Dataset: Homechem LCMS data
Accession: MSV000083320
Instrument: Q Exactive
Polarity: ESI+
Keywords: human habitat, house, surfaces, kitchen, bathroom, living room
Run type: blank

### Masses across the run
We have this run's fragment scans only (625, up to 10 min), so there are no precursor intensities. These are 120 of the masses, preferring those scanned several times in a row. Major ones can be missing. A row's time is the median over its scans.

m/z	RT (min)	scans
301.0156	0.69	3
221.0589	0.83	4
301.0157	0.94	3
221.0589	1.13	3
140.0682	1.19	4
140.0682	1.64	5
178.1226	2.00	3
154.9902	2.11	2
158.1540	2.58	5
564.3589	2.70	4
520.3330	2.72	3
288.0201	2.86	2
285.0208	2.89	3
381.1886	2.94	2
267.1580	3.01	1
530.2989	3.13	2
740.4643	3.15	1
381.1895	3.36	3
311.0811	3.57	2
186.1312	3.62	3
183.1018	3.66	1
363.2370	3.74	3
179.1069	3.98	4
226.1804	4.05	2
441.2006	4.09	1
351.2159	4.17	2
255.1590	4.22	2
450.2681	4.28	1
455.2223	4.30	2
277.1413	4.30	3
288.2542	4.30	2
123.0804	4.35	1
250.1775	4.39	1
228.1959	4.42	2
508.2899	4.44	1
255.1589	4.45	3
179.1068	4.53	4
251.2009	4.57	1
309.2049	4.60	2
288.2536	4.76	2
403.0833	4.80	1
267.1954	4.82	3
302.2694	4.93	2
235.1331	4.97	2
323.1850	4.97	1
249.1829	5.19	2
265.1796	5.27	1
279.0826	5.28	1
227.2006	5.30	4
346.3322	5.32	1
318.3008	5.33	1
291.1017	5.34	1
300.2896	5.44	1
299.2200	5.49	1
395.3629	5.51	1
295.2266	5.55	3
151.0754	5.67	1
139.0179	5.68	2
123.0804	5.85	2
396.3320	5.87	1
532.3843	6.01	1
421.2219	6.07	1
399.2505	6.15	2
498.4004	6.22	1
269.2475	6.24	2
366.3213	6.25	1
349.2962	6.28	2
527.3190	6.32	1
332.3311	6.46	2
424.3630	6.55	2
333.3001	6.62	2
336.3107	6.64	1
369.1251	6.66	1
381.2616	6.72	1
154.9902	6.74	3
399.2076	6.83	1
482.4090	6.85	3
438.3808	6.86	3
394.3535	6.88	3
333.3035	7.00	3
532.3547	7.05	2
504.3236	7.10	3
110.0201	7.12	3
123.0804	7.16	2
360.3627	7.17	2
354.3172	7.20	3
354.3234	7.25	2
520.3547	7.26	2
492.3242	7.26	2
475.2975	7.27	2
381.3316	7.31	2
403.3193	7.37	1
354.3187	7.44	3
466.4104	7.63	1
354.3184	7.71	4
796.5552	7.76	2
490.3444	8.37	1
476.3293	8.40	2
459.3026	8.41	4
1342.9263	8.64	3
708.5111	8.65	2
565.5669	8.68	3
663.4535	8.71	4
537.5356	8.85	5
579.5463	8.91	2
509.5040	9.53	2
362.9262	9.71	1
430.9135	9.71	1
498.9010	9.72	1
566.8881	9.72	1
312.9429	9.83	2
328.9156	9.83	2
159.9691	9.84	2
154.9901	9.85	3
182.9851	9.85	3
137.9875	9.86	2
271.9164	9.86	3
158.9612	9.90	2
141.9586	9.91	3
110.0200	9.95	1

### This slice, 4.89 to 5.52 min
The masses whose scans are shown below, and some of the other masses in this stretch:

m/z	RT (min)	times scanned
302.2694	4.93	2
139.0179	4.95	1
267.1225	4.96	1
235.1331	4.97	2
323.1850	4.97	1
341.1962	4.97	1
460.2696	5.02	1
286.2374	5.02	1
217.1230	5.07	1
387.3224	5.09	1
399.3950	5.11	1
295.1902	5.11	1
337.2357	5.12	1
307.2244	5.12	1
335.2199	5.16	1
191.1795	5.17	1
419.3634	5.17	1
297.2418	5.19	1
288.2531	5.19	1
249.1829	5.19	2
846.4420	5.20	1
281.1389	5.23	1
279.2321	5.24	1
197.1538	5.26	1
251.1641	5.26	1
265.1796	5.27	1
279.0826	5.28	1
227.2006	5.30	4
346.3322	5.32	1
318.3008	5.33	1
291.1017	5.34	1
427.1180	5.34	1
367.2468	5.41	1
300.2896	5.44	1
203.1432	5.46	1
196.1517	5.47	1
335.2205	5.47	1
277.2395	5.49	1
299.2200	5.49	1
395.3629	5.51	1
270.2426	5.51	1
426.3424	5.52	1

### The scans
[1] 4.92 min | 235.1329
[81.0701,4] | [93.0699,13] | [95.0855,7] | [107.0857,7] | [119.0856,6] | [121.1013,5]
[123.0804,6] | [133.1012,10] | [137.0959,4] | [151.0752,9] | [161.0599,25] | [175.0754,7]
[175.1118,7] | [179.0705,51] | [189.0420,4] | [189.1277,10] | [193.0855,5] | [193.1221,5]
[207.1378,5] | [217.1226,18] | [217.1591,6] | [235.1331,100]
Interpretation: Assigned product ions: 217.1226 C14H17O2+, 179.0705 C10H11O3+, 161.0599 C10H9O2+, 93.0699 C7H9+. Ion formula C14H19O3+; adduct and structure open. Estimated probability 1.00.

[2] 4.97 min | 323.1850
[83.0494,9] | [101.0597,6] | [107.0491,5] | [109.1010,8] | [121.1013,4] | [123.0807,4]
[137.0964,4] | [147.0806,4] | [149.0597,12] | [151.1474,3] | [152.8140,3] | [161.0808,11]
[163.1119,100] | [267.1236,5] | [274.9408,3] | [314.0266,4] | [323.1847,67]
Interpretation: Assigned product ions: 163.1119 C11H15O+, 161.0808 C7H13O4+, 149.0597 C9H9O2+, 83.0494 C5H7O+. Best ion formula, uncertain: C18H27O5+. Estimated probability 0.60.
Chance of each structure for C18H26O5 [M+H]+:
- CC(C)(C)c1cc(CCC(=O)OCC2(CO)COC2)ccc1O (in silico): 14%
- none of these: 86%

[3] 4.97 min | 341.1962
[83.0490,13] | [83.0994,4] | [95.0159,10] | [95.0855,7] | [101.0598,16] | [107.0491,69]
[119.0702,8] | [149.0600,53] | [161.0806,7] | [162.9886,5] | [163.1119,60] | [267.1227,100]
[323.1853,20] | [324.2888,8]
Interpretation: Assigned product ions: 267.1227 C14H19O5+, 107.0491 C7H7O+. Ion formula C18H29O6+; adduct and structure open. Estimated probability 1.00. Likely class: Benzene and substituted derivatives.

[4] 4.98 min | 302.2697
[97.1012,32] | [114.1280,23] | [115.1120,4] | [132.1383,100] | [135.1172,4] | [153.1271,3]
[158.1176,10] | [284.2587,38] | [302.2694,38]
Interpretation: Fragments: 284.2587 C17H34NO2+, 158.1176 C8H16NO2+, 132.1383 C7H18NO+, 115.1120 C7H15O+, 114.1280 C7H16N+, 97.1012 C7H13+. Likely formula C17H35NO3 ([M+H]+, ion C17H36NO3+). Estimated probability 0.98.

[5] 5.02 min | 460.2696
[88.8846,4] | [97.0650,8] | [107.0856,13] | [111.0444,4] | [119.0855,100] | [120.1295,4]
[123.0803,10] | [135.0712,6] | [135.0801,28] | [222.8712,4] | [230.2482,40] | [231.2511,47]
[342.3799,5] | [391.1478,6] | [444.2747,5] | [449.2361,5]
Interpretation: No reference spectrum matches. No formula scored well. Small ions: 123.0803 C8H11O+, 119.0855 C9H11+, 107.0856 C8H11+, 97.0650 C6H9O+.

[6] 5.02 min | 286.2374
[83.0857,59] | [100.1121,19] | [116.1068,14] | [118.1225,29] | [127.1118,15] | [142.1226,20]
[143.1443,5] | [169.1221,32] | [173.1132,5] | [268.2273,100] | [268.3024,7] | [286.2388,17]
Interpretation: Fragment formulas: 268.2273 C16H30NO2+, 169.1221 C10H17O2+, 83.0857 C6H11+. Likely formula C16H31NO3 ([M+H]+, ion C16H32NO3+). Estimated probability 0.93.

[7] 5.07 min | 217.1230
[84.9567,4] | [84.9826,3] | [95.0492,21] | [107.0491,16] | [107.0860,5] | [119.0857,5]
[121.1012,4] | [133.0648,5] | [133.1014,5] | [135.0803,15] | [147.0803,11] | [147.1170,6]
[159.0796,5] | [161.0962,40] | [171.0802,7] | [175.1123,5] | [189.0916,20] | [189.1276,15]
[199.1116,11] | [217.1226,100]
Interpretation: Ion formula C14H17O2+; adduct and structure open. Estimated probability 0.99.

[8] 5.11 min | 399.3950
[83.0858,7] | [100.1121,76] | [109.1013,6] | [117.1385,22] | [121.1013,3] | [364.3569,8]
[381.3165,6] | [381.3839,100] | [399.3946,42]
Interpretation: Assigned ions: 381.3839 C24H49N2O+, 100.1121 C6H14N+. Likely formula C24H50N2O2 ([M+H]+, ion C24H51N2O2+). Estimated probability 0.97. Likely class: Fatty Acyls.

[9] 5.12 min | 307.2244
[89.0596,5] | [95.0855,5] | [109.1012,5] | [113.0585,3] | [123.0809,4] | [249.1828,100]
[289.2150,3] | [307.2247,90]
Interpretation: Assigned product ions: 249.1828 C14H26NaO2+, 109.1012 C8H13+, 95.0855 C7H11+. Likely formula C17H32O3 ([M+Na]+, ion C17H32NaO3+). Estimated probability 0.72.

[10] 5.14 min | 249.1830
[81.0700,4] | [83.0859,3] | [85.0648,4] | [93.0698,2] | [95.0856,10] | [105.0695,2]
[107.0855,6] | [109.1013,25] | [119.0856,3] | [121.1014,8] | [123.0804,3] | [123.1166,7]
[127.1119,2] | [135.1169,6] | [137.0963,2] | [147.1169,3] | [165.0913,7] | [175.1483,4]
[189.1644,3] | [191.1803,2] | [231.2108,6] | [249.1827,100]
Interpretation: Ion formula C14H26NaO2+; adduct and structure open. This ion alone may not settle the call. Estimated probability 0.97.

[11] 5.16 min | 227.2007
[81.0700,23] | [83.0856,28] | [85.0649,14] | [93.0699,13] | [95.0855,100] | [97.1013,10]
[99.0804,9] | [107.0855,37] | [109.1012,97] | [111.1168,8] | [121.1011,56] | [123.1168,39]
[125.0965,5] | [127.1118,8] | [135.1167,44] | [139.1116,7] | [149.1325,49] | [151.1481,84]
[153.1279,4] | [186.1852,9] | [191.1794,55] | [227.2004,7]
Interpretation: Assigned ions: 151.1481 C11H19+, 121.1011 C9H13+, 109.1012 C8H13+, 95.0855 C7H11+. Ion formula C14H27O2+; adduct and structure open. Estimated probability 1.00.

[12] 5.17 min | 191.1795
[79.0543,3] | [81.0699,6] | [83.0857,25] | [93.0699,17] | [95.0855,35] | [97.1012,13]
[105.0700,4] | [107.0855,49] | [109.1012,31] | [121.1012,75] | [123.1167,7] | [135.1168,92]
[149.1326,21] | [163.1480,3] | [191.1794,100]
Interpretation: Assigned product ions: 135.1168 C10H15+, 121.1012 C9H13+, 107.0855 C8H11+, 95.0855 C7H11+. Ion formula C14H23+; adduct and structure open. Estimated probability 1.00.

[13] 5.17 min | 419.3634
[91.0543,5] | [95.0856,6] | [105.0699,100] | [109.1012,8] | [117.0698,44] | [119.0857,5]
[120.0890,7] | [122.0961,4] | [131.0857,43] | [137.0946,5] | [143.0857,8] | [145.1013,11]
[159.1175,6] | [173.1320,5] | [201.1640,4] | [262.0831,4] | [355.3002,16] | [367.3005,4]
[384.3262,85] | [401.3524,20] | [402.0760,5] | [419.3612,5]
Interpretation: Fragments: 384.3262 C26H42NO+, 117.0698 C9H9+, 105.0699 C8H9+. Likely formula C26H46N2O2 ([M+H]+, ion C26H47N2O2+). Estimated probability 0.85.

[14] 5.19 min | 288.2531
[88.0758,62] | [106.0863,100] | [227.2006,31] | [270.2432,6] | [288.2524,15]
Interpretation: Assigned product ions: 270.2432 C16H32NO2+, 227.2006 C14H27O2+, 106.0863 C4H12NO2+, 88.0758 C4H10NO+. Lauryl diethanolamide, CCCCCCCCCCCC(=O)N(CCO)CCO or a close isomer (C16H33NO3, [M+H]+). Estimated probability 0.99. Likely class: Fatty Acyls.
Chance of each structure for C16H33NO3 [M+H]+:
- Lauryl diethanolamide, CCCCCCCCCCCC(=O)N(CCO)CCO: 16%
- none of these: 84%

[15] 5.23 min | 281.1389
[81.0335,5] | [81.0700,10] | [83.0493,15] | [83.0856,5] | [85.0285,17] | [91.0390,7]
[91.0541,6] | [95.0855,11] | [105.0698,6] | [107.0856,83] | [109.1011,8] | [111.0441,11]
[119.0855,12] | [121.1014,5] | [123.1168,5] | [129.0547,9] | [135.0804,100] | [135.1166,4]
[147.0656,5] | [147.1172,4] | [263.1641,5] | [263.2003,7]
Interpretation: Fragments: 135.0804 C9H11O+, 107.0856 C8H11+, 85.0285 C4H5O2+. Ion formula C15H21O5+; adduct and structure open. Estimated probability 0.99.
Chance of each structure for C15H22O6 [M+H-H2O]+:
- Cc1ccc(C2OC(CO)C(O)C(C(O)CO)O2)cc1C: 9%
- Cc1ccc(C2OCC(O)C(C(O)C(O)CO)O2)c(C)c1: 5%
- none of these: 86%

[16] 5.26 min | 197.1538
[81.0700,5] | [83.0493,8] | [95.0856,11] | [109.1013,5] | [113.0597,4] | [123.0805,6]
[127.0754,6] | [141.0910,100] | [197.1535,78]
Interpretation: Fragments: 141.0910 C8H13O2+, 127.0754 C7H11O2+, 123.0805 C8H11O+, 95.0856 C7H11+, 83.0493 C5H7O+, 81.0700 C6H9+. Ion formula C12H21O2+; adduct and structure open. Estimated probability 1.00.

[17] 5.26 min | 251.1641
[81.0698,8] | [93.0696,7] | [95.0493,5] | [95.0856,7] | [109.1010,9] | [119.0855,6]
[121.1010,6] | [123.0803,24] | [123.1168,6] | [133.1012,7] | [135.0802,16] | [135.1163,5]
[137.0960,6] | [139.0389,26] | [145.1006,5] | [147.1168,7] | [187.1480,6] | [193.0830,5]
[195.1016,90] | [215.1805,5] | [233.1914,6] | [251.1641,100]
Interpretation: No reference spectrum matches. Formula candidates: C15H23O3+ 0.87. Neutral losses: C4H8 to 195.1016. Small ions: 139.0389 C7H7O3+, 135.0802 C9H11O+, 123.0803 C8H11O+, 109.1010 C8H13+, 81.0698 C6H9+.

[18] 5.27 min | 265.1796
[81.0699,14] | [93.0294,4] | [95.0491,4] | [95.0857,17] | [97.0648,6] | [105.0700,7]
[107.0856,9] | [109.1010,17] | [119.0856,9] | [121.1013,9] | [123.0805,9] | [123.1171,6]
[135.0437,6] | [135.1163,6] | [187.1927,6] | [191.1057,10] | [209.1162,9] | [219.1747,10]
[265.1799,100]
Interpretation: Ion formula C16H25O3+; adduct and structure open. Estimated probability 0.93.

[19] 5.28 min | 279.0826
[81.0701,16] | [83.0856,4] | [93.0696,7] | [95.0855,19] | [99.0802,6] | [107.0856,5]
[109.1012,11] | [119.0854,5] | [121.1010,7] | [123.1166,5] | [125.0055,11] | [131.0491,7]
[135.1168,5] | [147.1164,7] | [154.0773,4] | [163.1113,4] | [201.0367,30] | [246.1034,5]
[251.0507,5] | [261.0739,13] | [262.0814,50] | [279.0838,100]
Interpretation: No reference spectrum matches. Formula candidates: C10H19N2O3S2+ 0.69. If right, neutral C10H18N2O3S2, [M+H]+. If C10H19N2O3S2+: fragment formulas: 201.0367 C4H13N2O3S2+, 125.0055 C6H5OS+, 95.0855 C7H11+, 81.0701 C6H9+. Neutral losses: C2H4 to 251.0507, C6H6 to 201.0367.

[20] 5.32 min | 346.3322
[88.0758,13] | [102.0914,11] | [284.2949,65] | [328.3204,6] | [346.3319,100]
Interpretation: Fragments: 328.3204 C20H42NO2+, 284.2949 C18H38NO+, 102.0914 C5H12NO+, 88.0758 C4H10NO+. [M+H]+ of C20H43NO3; a weak lead is 2-[2-(2-hydroxyethoxy)ethyl-tetradecylamino]ethanol, CCCCCCCCCCCCCCN(CCO)CCOCCO or something close to it. Estimated probability 0.65. Likely class: Organonitrogen compounds.

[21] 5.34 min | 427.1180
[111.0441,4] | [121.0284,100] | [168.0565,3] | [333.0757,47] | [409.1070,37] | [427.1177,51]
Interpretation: Fragments: 409.1070 C26H17O5+, 333.0757 C20H13O5+, 121.0284 C7H5O2+. Best ion formula, uncertain: C26H19O6+. Estimated probability 0.56.

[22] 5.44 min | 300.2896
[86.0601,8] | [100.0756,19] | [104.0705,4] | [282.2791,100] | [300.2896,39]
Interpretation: Fragments: 282.2791 C18H36NO+, 100.0756 C5H10NO+, 86.0601 C4H8NO+. Tentatively the lipid SPB 18:1;O2 (C18H37NO2, [M+H]+). Estimated probability 0.59.

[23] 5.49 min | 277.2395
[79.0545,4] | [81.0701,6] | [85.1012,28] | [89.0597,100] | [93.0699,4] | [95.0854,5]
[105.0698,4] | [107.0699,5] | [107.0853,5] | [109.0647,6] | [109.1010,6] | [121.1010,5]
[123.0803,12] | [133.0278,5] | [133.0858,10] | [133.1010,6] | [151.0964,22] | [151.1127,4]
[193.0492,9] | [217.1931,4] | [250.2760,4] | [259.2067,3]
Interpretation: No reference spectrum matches. No formula scored well. Small ions: 85.1012 C6H13+.

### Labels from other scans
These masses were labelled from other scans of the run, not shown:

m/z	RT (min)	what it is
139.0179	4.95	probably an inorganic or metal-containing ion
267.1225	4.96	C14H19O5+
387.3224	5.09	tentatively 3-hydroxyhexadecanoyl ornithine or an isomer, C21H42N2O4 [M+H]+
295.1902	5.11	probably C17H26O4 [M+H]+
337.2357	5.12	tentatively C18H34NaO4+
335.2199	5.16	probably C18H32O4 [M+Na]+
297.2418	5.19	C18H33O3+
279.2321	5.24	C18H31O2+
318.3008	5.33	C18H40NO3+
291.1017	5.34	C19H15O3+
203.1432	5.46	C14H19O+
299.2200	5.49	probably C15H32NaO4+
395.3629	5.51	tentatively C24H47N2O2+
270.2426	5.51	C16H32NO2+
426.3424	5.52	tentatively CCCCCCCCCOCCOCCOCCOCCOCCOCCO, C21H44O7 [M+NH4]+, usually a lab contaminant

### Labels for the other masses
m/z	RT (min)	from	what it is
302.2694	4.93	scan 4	probably C17H35NO3 [M+H]+
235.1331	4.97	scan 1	C14H19O3+
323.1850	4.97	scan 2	tentatively C18H27O5+
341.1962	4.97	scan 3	C18H29O6+
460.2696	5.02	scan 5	unknown
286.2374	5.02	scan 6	probably C16H31NO3 [M+H]+
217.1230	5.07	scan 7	C14H17O2+
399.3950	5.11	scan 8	probably C24H50N2O2 [M+H]+
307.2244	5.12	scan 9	probably C17H32O3 [M+Na]+
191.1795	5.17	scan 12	C14H23+
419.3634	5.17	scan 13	probably C26H46N2O2 [M+H]+
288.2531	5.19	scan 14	Lauryl diethanolamide or an isomer, C16H33NO3 [M+H]+, usually a lab contaminant
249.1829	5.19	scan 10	probably C14H26NaO2+
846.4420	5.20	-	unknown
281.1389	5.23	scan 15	C15H21O5+
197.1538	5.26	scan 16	C12H21O2+
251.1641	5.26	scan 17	unknown
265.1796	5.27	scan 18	C16H25O3+
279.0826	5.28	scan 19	unknown
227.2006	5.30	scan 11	C14H27O2+
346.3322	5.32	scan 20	tentatively 2-[2-(2-hydroxyethoxy)ethyl-tetradecylamino]ethanol or an isomer, C20H43NO3 [M+H]+, usually a lab contaminant
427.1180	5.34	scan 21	tentatively C26H19O6+
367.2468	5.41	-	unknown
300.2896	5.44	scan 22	tentatively SPB 18:1;O2, C18H37NO2 [M+H]+
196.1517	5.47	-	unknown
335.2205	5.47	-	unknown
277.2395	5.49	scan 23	unknown